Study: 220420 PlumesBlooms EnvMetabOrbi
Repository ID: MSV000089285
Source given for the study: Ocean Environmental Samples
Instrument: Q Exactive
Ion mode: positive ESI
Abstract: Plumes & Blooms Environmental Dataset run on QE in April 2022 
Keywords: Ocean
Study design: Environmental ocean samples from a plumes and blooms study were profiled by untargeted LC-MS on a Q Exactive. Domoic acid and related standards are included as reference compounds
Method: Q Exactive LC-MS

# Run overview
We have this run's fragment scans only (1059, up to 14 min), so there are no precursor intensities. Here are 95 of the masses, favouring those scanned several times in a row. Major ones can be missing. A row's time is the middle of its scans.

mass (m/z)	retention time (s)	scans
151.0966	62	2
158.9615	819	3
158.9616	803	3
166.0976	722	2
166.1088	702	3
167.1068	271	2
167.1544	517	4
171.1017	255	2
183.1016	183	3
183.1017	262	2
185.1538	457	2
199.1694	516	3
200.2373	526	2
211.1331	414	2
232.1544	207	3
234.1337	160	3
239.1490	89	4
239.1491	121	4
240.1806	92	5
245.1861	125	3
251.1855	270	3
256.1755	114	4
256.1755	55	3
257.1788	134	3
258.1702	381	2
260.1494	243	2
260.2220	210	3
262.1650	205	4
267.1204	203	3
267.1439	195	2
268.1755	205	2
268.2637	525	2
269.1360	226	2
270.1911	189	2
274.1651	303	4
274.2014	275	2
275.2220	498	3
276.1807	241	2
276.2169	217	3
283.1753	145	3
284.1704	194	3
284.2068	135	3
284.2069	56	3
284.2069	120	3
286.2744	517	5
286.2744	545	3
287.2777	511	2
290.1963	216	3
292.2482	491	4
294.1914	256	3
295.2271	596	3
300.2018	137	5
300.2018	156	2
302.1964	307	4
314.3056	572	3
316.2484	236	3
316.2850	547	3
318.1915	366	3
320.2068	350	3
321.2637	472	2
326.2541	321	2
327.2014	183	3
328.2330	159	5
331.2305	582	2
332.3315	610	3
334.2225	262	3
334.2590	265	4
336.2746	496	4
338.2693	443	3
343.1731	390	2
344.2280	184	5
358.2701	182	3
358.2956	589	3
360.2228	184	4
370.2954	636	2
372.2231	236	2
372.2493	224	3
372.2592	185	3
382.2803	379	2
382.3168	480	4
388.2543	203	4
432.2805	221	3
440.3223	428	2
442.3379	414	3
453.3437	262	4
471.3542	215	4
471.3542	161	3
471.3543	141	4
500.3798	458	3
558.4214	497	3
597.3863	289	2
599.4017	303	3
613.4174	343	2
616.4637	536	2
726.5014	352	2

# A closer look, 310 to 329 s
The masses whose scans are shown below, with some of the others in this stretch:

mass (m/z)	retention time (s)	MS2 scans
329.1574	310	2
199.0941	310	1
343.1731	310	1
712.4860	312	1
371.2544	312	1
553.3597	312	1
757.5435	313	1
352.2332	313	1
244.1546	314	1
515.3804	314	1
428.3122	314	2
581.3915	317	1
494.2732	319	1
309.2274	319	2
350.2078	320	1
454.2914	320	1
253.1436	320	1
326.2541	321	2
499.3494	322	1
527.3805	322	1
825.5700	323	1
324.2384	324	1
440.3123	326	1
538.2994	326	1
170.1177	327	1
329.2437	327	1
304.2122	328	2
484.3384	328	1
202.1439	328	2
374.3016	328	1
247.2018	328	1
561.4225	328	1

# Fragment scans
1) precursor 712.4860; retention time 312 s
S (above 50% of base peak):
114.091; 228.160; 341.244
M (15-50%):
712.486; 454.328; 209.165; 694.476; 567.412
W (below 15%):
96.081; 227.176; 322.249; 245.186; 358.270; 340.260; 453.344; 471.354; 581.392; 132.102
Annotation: [M+H]+ of C36H65N5O9, probably O=C(O)CCCCCNC(=O)CCCCCNC(=O)CCCCCNC(=O)CCCCCNC(=O)CCCCCNC(=O)CCCCC(=O)O. (p = 0.71).
Peak assignments:
m/z 96.081 C6H10N+
m/z 114.091 C6H12NO+
m/z 132.102 C6H14NO2+ (piece *NCCCCCC(=O)O)
m/z 209.165 C12H21N2O+
m/z 227.176 C12H23N2O2+
m/z 228.160 C12H22NO3+ (piece *CCCCCC(=O)NCCCCCC(=O)O)
m/z 245.186 C12H25N2O3+ (piece *NCCCCCC(=O)NCCCCCC(=O)O)
m/z 322.249 C18H32N3O2+
m/z 340.260 C18H34N3O3+
m/z 341.244 C18H33N2O4+ (piece *CCCCCC(=O)NCCCCCC(=O)NCCCCCC(=O)O)
m/z 358.270 C18H36N3O4+ (piece *NCCCCCC(=O)NCCCCCC(=O)NCCCCCC(=O)O)
m/z 454.328 C24H44N3O5+ (piece *CCCCCC(=O)NCCCCCC(=O)NCCCCCC(=O)NCCCCCC(=O)O)
m/z 471.354 C24H47N4O5+ (piece *NCCCCCC(=O)NCCCCCC(=O)NCCCCCC(=O)NCCCCCC(=O)O)
m/z 567.412 C30H55N4O6+
m/z 581.392 C30H53N4O7+
m/z 694.476 C36H64N5O8+
m/z 712.486 C36H66N5O9+ precursor
Candidates for C36H65N5O9 [M+H]+, with the chance of each:
O=C(O)CCCCCNC(=O)CCCCCNC(=O)CCCCCNC(=O)CCCCCNC(=O)CCCCCNC(=O)CCCCC(=O)O (71%)
other (29%)

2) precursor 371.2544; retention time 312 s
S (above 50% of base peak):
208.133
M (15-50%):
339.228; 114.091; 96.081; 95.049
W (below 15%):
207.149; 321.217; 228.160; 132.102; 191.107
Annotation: C19H35N2O5+; most likely C19H34N2O5 as [M+H]+. No structure assigned. (p = 0.93). Likely class: Fatty Acyls.
Peak assignments:
m/z 95.049 C6H7O+
m/z 96.081 C6H10N+
m/z 114.091 C6H12NO+
m/z 132.102 C6H14NO2+
m/z 191.107 C12H15O2+
m/z 207.149 C12H19N2O+
m/z 208.133 C12H18NO2+
m/z 228.160 C12H22NO3+
m/z 321.217 C18H29N2O3+
m/z 339.228 C18H31N2O4+

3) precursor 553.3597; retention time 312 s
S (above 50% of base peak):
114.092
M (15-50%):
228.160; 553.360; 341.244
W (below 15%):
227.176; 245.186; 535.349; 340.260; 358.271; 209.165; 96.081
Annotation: Candidate ion formulas, none certain: C28H49N4O7+ 0.76. If right, neutral C28H48N4O7, [M+H]+. Under C28H49N4O7+: peaks explained: 535.349 C28H47N4O6+, 358.271 C18H36N3O4+, 341.244 C18H33N2O4+, 340.260 C18H34N3O3+, 245.186 C12H25N2O3+, 228.160 C12H22NO3+, 227.176 C12H23N2O2+, 209.165 C12H21N2O+, 114.092 C6H12NO+, 96.081 C6H10N+.

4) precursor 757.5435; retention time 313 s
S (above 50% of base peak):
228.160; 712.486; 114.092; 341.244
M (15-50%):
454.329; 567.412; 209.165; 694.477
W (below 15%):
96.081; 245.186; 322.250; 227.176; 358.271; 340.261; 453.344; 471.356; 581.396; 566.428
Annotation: Precursor loses C2H7N to 712.486. Low-mass fragments fit 114.092 C6H12NO+, 96.081 C6H10N+.

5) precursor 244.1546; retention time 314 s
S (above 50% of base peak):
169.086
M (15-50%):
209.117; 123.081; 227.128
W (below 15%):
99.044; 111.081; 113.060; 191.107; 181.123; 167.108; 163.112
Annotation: Composition C12H22NO4+; not identified further. (p = 1.00).
Peak assignments:
m/z 99.044 C5H7O2+
m/z 111.081 C7H11O+
m/z 113.060 C6H9O2+
m/z 123.081 C8H11O+
m/z 163.112 C11H15O+
m/z 167.108 C10H15O2+
m/z 169.086 C9H13O3+
m/z 181.123 C11H17O2+
m/z 191.107 C12H15O2+
m/z 209.117 C12H17O3+
m/z 227.128 C12H19O4+

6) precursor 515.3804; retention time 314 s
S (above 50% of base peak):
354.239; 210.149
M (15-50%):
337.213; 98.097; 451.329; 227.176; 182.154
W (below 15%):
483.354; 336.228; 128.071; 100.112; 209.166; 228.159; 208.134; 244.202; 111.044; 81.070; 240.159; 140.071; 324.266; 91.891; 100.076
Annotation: Precursor loses CH4O to 483.354. Low-mass fragments fit 128.071 C6H10NO2+, 111.044 C6H7O2+, 100.112 C6H14N+, 98.097 C6H12N+, 81.070 C6H9+. Candidate ion formulas, none certain: C26H51N4O6+ 0.23.

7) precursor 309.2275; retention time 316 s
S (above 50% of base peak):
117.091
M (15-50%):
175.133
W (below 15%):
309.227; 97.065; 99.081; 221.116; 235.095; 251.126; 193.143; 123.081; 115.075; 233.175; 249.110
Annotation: C15H33O6+; most likely C15H32O6 as [M+H]+. No structure assigned. (p = 0.95). Likely class: Organooxygen compounds.
Peak assignments:
m/z 97.065 C6H9O+
m/z 99.081 C6H11O+
m/z 115.075 C6H11O2+
m/z 117.091 C6H13O2+
m/z 123.081 C8H11O+
m/z 175.133 C9H19O3+
m/z 193.143 C9H21O4+
m/z 233.175 C12H25O4+
m/z 309.227 C15H33O6+ precursor
Candidates for C15H32O6 [M+H]+, with the chance of each:
PPG (5), CC(O)COC(C)COC(C)COC(C)COC(C)CO (19%)
OCCCOCCCOCCCOCCCOCCCO (10%)
CC(O)COCC(C)OC(C)COCC(C)OC(C)CO (8%)
CC(O)COC(C)COCC(C)OCC(C)OCC(C)O (5%)
CC(O)COCC(C)OCC(C)OCC(C)OCC(C)O (in silico) (3%)
other (55%)

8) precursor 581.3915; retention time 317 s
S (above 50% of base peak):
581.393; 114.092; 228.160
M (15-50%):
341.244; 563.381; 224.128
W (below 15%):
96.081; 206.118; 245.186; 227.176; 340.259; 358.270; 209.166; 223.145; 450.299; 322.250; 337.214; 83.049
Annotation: Best ion formula, uncertain: C30H53N4O7+. (p = 0.79).
Peak assignments:
m/z 83.049 C5H7O+
m/z 96.081 C6H10N+
m/z 114.092 C6H12NO+
m/z 206.118 C12H16NO2+
m/z 209.166 C12H21N2O+
m/z 223.145 C12H19N2O2+
m/z 224.128 C12H18NO3+
m/z 227.176 C12H23N2O2+
m/z 228.160 C12H22NO3+
m/z 245.186 C12H25N2O3+
m/z 322.250 C18H32N3O2+
m/z 337.214 C18H29N2O4+
m/z 340.259 C18H34N3O3+
m/z 341.244 C18H33N2O4+
m/z 358.270 C18H36N3O4+
m/z 563.381 C30H51N4O6+
m/z 581.393 C30H53N4O7+ precursor

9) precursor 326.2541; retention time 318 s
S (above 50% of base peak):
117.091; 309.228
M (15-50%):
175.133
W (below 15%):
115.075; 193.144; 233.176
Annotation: Elutes with scan 7, and the two masses fit one molecule, C15H32O6, as [M+H]+ there and [M+NH4]+ here. [M+NH4]+ of C15H32O6; a weak lead is PPG (5), CC(O)COC(C)COC(C)COC(C)COC(C)CO or something close to it. (p = 0.57). Likely class: Organooxygen compounds.
Peak assignments:
m/z 115.075 C6H11O2+
m/z 117.091 C6H13O2+
m/z 175.133 C9H19O3+
m/z 193.144 C9H21O4+
m/z 233.176 C12H25O4+
m/z 309.228 C15H33O6+
Candidates for C15H32O6 [M+NH4]+, with the chance of each:
PPG (5), CC(O)COC(C)COC(C)COC(C)COC(C)CO (33%)
OCCCOCCCOCCCOCCCOCCCO (22%)
CC(O)COCC(C)OCC(C)OCC(C)OCC(C)O (in silico) (6%)
CC(O)COC(C)COCC(C)OCC(C)OCC(C)O (4%)
CC(O)COCC(C)OC(C)COCC(C)OC(C)CO (3%)
other (32%)

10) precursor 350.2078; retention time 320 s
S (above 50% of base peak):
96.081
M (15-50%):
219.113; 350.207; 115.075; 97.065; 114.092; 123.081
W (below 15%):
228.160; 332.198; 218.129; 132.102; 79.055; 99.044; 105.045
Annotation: C18H28N3O4+; most likely C18H27N3O4 as [M+H]+. No structure assigned. (p = 0.95). Likely class: Pyridines and derivatives.
Peak assignments:
m/z 79.055 C6H7+
m/z 96.081 C6H10N+
m/z 97.065 C6H9O+
m/z 99.044 C5H7O2+
m/z 105.045 C6H5N2+
m/z 114.092 C6H12NO+
m/z 115.075 C6H11O2+
m/z 123.081 C8H11O+
m/z 132.102 C6H14NO2+
m/z 218.129 C12H16N3O+
m/z 219.113 C12H15N2O2+
m/z 228.160 C12H22NO3+
m/z 332.198 C18H26N3O3+
m/z 350.207 C18H28N3O4+ precursor
Candidates for C18H27N3O4 [M+H]+, with the chance of each:
O=C(O)CCCCCNC(=O)CCCCCNC(=O)c1ccccn1 (in silico) (21%)
other (79%)

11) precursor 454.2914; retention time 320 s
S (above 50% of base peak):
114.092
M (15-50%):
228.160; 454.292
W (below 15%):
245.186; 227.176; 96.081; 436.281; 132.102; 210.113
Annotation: Best ion formula, uncertain: C23H40N3O6+. (p = 0.78).
Peak assignments:
m/z 96.081 C6H10N+
m/z 114.092 C6H12NO+
m/z 132.102 C6H14NO2+
m/z 210.113 C11H16NO3+
m/z 227.176 C12H23N2O2+
m/z 228.160 C12H22NO3+
m/z 245.186 C12H25N2O3+
m/z 436.281 C23H38N3O5+
m/z 454.292 C23H40N3O6+ precursor

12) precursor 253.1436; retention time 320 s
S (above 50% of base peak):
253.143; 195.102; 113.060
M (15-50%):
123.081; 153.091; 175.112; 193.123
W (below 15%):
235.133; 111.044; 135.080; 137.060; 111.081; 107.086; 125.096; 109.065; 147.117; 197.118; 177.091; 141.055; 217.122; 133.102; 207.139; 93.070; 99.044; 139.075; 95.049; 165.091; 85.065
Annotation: Composition C14H21O4+; not identified further. (p = 0.99).
Peak assignments:
m/z 85.065 C5H9O+
m/z 93.070 C7H9+
m/z 95.049 C6H7O+
m/z 99.044 C5H7O2+
m/z 107.086 C8H11+
m/z 109.065 C7H9O+
m/z 111.044 C6H7O2+
m/z 111.081 C7H11O+
m/z 113.060 C6H9O2+
m/z 123.081 C8H11O+
m/z 125.096 C8H13O+
m/z 133.102 C10H13+
m/z 135.080 C9H11O+
m/z 137.060 C8H9O2+
m/z 139.075 C8H11O2+
m/z 141.055 C7H9O3+
m/z 147.117 C11H15+
m/z 153.091 C9H13O2+
m/z 165.091 C10H13O2+
m/z 175.112 C12H15O+
m/z 177.091 C11H13O2+
m/z 193.123 C12H17O2+
m/z 195.102 C11H15O3+
m/z 197.118 C11H17O3+
m/z 207.139 C13H19O2+
m/z 217.122 C14H17O2+
m/z 235.133 C14H19O3+
m/z 253.143 C14H21O4+ precursor

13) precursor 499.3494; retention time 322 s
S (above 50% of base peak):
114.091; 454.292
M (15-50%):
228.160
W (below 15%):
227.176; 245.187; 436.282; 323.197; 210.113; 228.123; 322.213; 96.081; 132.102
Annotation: Best ion formula, uncertain: C25H47N4O6+. (p = 0.68).
Peak assignments:
m/z 96.081 C6H10N+
m/z 114.091 C6H12NO+
m/z 132.102 C6H14NO2+
m/z 210.113 C11H16NO3+
m/z 227.176 C12H23N2O2+
m/z 228.123 C11H18NO4+
m/z 228.160 C12H22NO3+
m/z 245.187 C12H25N2O3+
m/z 322.213 C17H28N3O3+
m/z 323.197 C17H27N2O4+
m/z 436.282 C23H38N3O5+
m/z 454.292 C23H40N3O6+

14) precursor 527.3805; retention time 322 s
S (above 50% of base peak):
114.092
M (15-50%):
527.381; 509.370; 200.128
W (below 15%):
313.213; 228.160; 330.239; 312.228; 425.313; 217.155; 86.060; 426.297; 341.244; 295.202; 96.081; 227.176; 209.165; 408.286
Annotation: C27H51N4O6+; most likely C27H50N4O6 as [M+H]+. No structure assigned. (p = 0.76).
Peak assignments:
m/z 86.060 C4H8NO+
m/z 96.081 C6H10N+
m/z 114.092 C6H12NO+
m/z 200.128 C10H18NO3+
m/z 209.165 C12H21N2O+
m/z 217.155 C10H21N2O3+
m/z 227.176 C12H23N2O2+
m/z 228.160 C12H22NO3+
m/z 295.202 C16H27N2O3+
m/z 312.228 C16H30N3O3+
m/z 313.213 C16H29N2O4+
m/z 330.239 C16H32N3O4+
m/z 341.244 C18H33N2O4+
m/z 408.286 C22H38N3O4+
m/z 425.313 C22H41N4O4+
m/z 426.297 C22H40N3O5+
m/z 509.370 C27H49N4O5+
m/z 527.381 C27H51N4O6+ precursor

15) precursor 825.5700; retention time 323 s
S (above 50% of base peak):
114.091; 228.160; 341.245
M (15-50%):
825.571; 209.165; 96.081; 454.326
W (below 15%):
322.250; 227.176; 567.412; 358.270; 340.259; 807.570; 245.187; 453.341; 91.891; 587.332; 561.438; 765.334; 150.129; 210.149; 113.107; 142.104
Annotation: Low-mass fragments fit 150.129 C10H16N+, 114.091 C6H12NO+, 96.081 C6H10N+.

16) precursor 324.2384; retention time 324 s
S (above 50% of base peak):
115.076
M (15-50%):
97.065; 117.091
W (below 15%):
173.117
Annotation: C15H34NO6+; most likely C15H30O6 as [M+NH4]+. No structure assigned. (p = 0.99).
Peak assignments:
m/z 97.065 C6H9O+
m/z 115.076 C6H11O2+
m/z 117.091 C6H13O2+
m/z 173.117 C9H17O3+

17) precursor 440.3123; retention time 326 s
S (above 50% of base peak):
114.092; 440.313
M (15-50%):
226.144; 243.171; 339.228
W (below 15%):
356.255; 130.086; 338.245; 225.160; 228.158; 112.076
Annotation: Composition C23H42N3O5+; not identified further. (p = 0.97).
Peak assignments:
m/z 112.076 C6H10NO+
m/z 114.092 C6H12NO+
m/z 130.086 C6H12NO2+
m/z 225.160 C12H21N2O2+
m/z 226.144 C12H20NO3+
m/z 243.171 C12H23N2O3+
m/z 338.245 C18H32N3O3+
m/z 339.228 C18H31N2O4+
m/z 356.255 C18H34N3O4+
m/z 440.313 C23H42N3O5+ precursor

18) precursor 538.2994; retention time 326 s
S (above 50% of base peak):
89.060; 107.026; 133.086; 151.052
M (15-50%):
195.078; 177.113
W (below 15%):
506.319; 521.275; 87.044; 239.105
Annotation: C22H49ClNO11+; most likely C22H45ClO11 as [M+NH4]+. No structure assigned. (p = 0.96). Likely class: Organooxygen compounds.
Peak assignments:
m/z 87.044 C4H7O2+
m/z 89.060 C4H9O2+
m/z 107.026 C4H8ClO+
m/z 133.086 C6H13O3+
m/z 151.052 C6H12ClO2+
m/z 177.113 C8H17O4+
m/z 195.078 C8H16ClO3+
m/z 239.105 C10H20ClO4+
m/z 521.275 C22H46ClO11+
Candidates for C22H45ClO11 [M+NH4]+, with the chance of each:
OCCOCCOCCOCCOCCOCCOCCOCCOCCOCCOCCCl (46%)
other (54%)

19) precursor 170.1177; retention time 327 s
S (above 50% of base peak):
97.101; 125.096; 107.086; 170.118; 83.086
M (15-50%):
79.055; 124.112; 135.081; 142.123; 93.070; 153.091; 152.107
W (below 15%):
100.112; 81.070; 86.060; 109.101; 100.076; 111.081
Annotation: Composition C9H16NO2+; not identified further. May be an in-source fragment. (p = 1.00).
Peak assignments:
m/z 79.055 C6H7+
m/z 81.070 C6H9+
m/z 83.086 C6H11+
m/z 86.060 C4H8NO+
m/z 93.070 C7H9+
m/z 97.101 C7H13+
m/z 100.076 C5H10NO+
m/z 100.112 C6H14N+
m/z 107.086 C8H11+
m/z 109.101 C8H13+
m/z 111.081 C7H11O+
m/z 124.112 C8H14N+
m/z 125.096 C8H13O+
m/z 135.081 C9H11O+
m/z 142.123 C8H16NO+
m/z 152.107 C9H14NO+
m/z 153.091 C9H13O2+
m/z 170.118 C9H16NO2+ precursor

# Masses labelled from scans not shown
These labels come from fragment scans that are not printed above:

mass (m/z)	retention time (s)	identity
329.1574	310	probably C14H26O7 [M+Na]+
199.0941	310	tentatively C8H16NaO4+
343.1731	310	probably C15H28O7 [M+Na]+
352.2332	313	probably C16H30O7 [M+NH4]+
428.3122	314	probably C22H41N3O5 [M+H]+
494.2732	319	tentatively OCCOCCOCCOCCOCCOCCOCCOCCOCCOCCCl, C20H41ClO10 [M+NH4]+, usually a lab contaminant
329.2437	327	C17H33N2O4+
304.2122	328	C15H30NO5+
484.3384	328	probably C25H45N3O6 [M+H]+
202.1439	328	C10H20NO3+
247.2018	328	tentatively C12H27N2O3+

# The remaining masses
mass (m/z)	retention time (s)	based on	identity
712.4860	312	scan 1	likely O=C(O)CCCCCNC(=O)CCCCCNC(=O)CCCCCNC(=O)CCCCCNC(=O)CCCCCNC(=O)CCCCC(=O)O, C36H65N5O9 [M+H]+, usually a lab contaminant
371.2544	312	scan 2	probably C19H34N2O5 [M+H]+
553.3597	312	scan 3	unlabelled
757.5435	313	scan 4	unlabelled
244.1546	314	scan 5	C12H22NO4+
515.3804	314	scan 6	unlabelled
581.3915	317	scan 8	tentatively C30H53N4O7+
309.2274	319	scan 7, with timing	probably [M+H]+ of the molecule that gives 326.2541 (tentatively PPG (5) or an isomer), usually a lab contaminant
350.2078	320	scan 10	probably C18H27N3O4 [M+H]+
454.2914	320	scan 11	tentatively C23H40N3O6+
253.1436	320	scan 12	C14H21O4+
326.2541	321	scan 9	tentatively PPG (5) or an isomer, C15H32O6 [M+NH4]+, usually a lab contaminant
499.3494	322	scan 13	tentatively C25H47N4O6+
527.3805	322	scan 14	probably C27H50N4O6 [M+H]+
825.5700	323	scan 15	unlabelled
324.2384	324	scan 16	probably C15H30O6 [M+NH4]+
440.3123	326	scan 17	C23H42N3O5+
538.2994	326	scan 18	probably C22H45ClO11 [M+NH4]+, in a PEG-type series, so probably a contaminant
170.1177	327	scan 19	C9H16NO2+
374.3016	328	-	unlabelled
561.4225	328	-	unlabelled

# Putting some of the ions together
- At 321 s, 2 masses probably come from one molecule, tentatively PPG (5) or an isomer (C15H32O6), usually a lab contaminant: 326.2541 [M+NH4]+ and 309.2274 [M+H]+.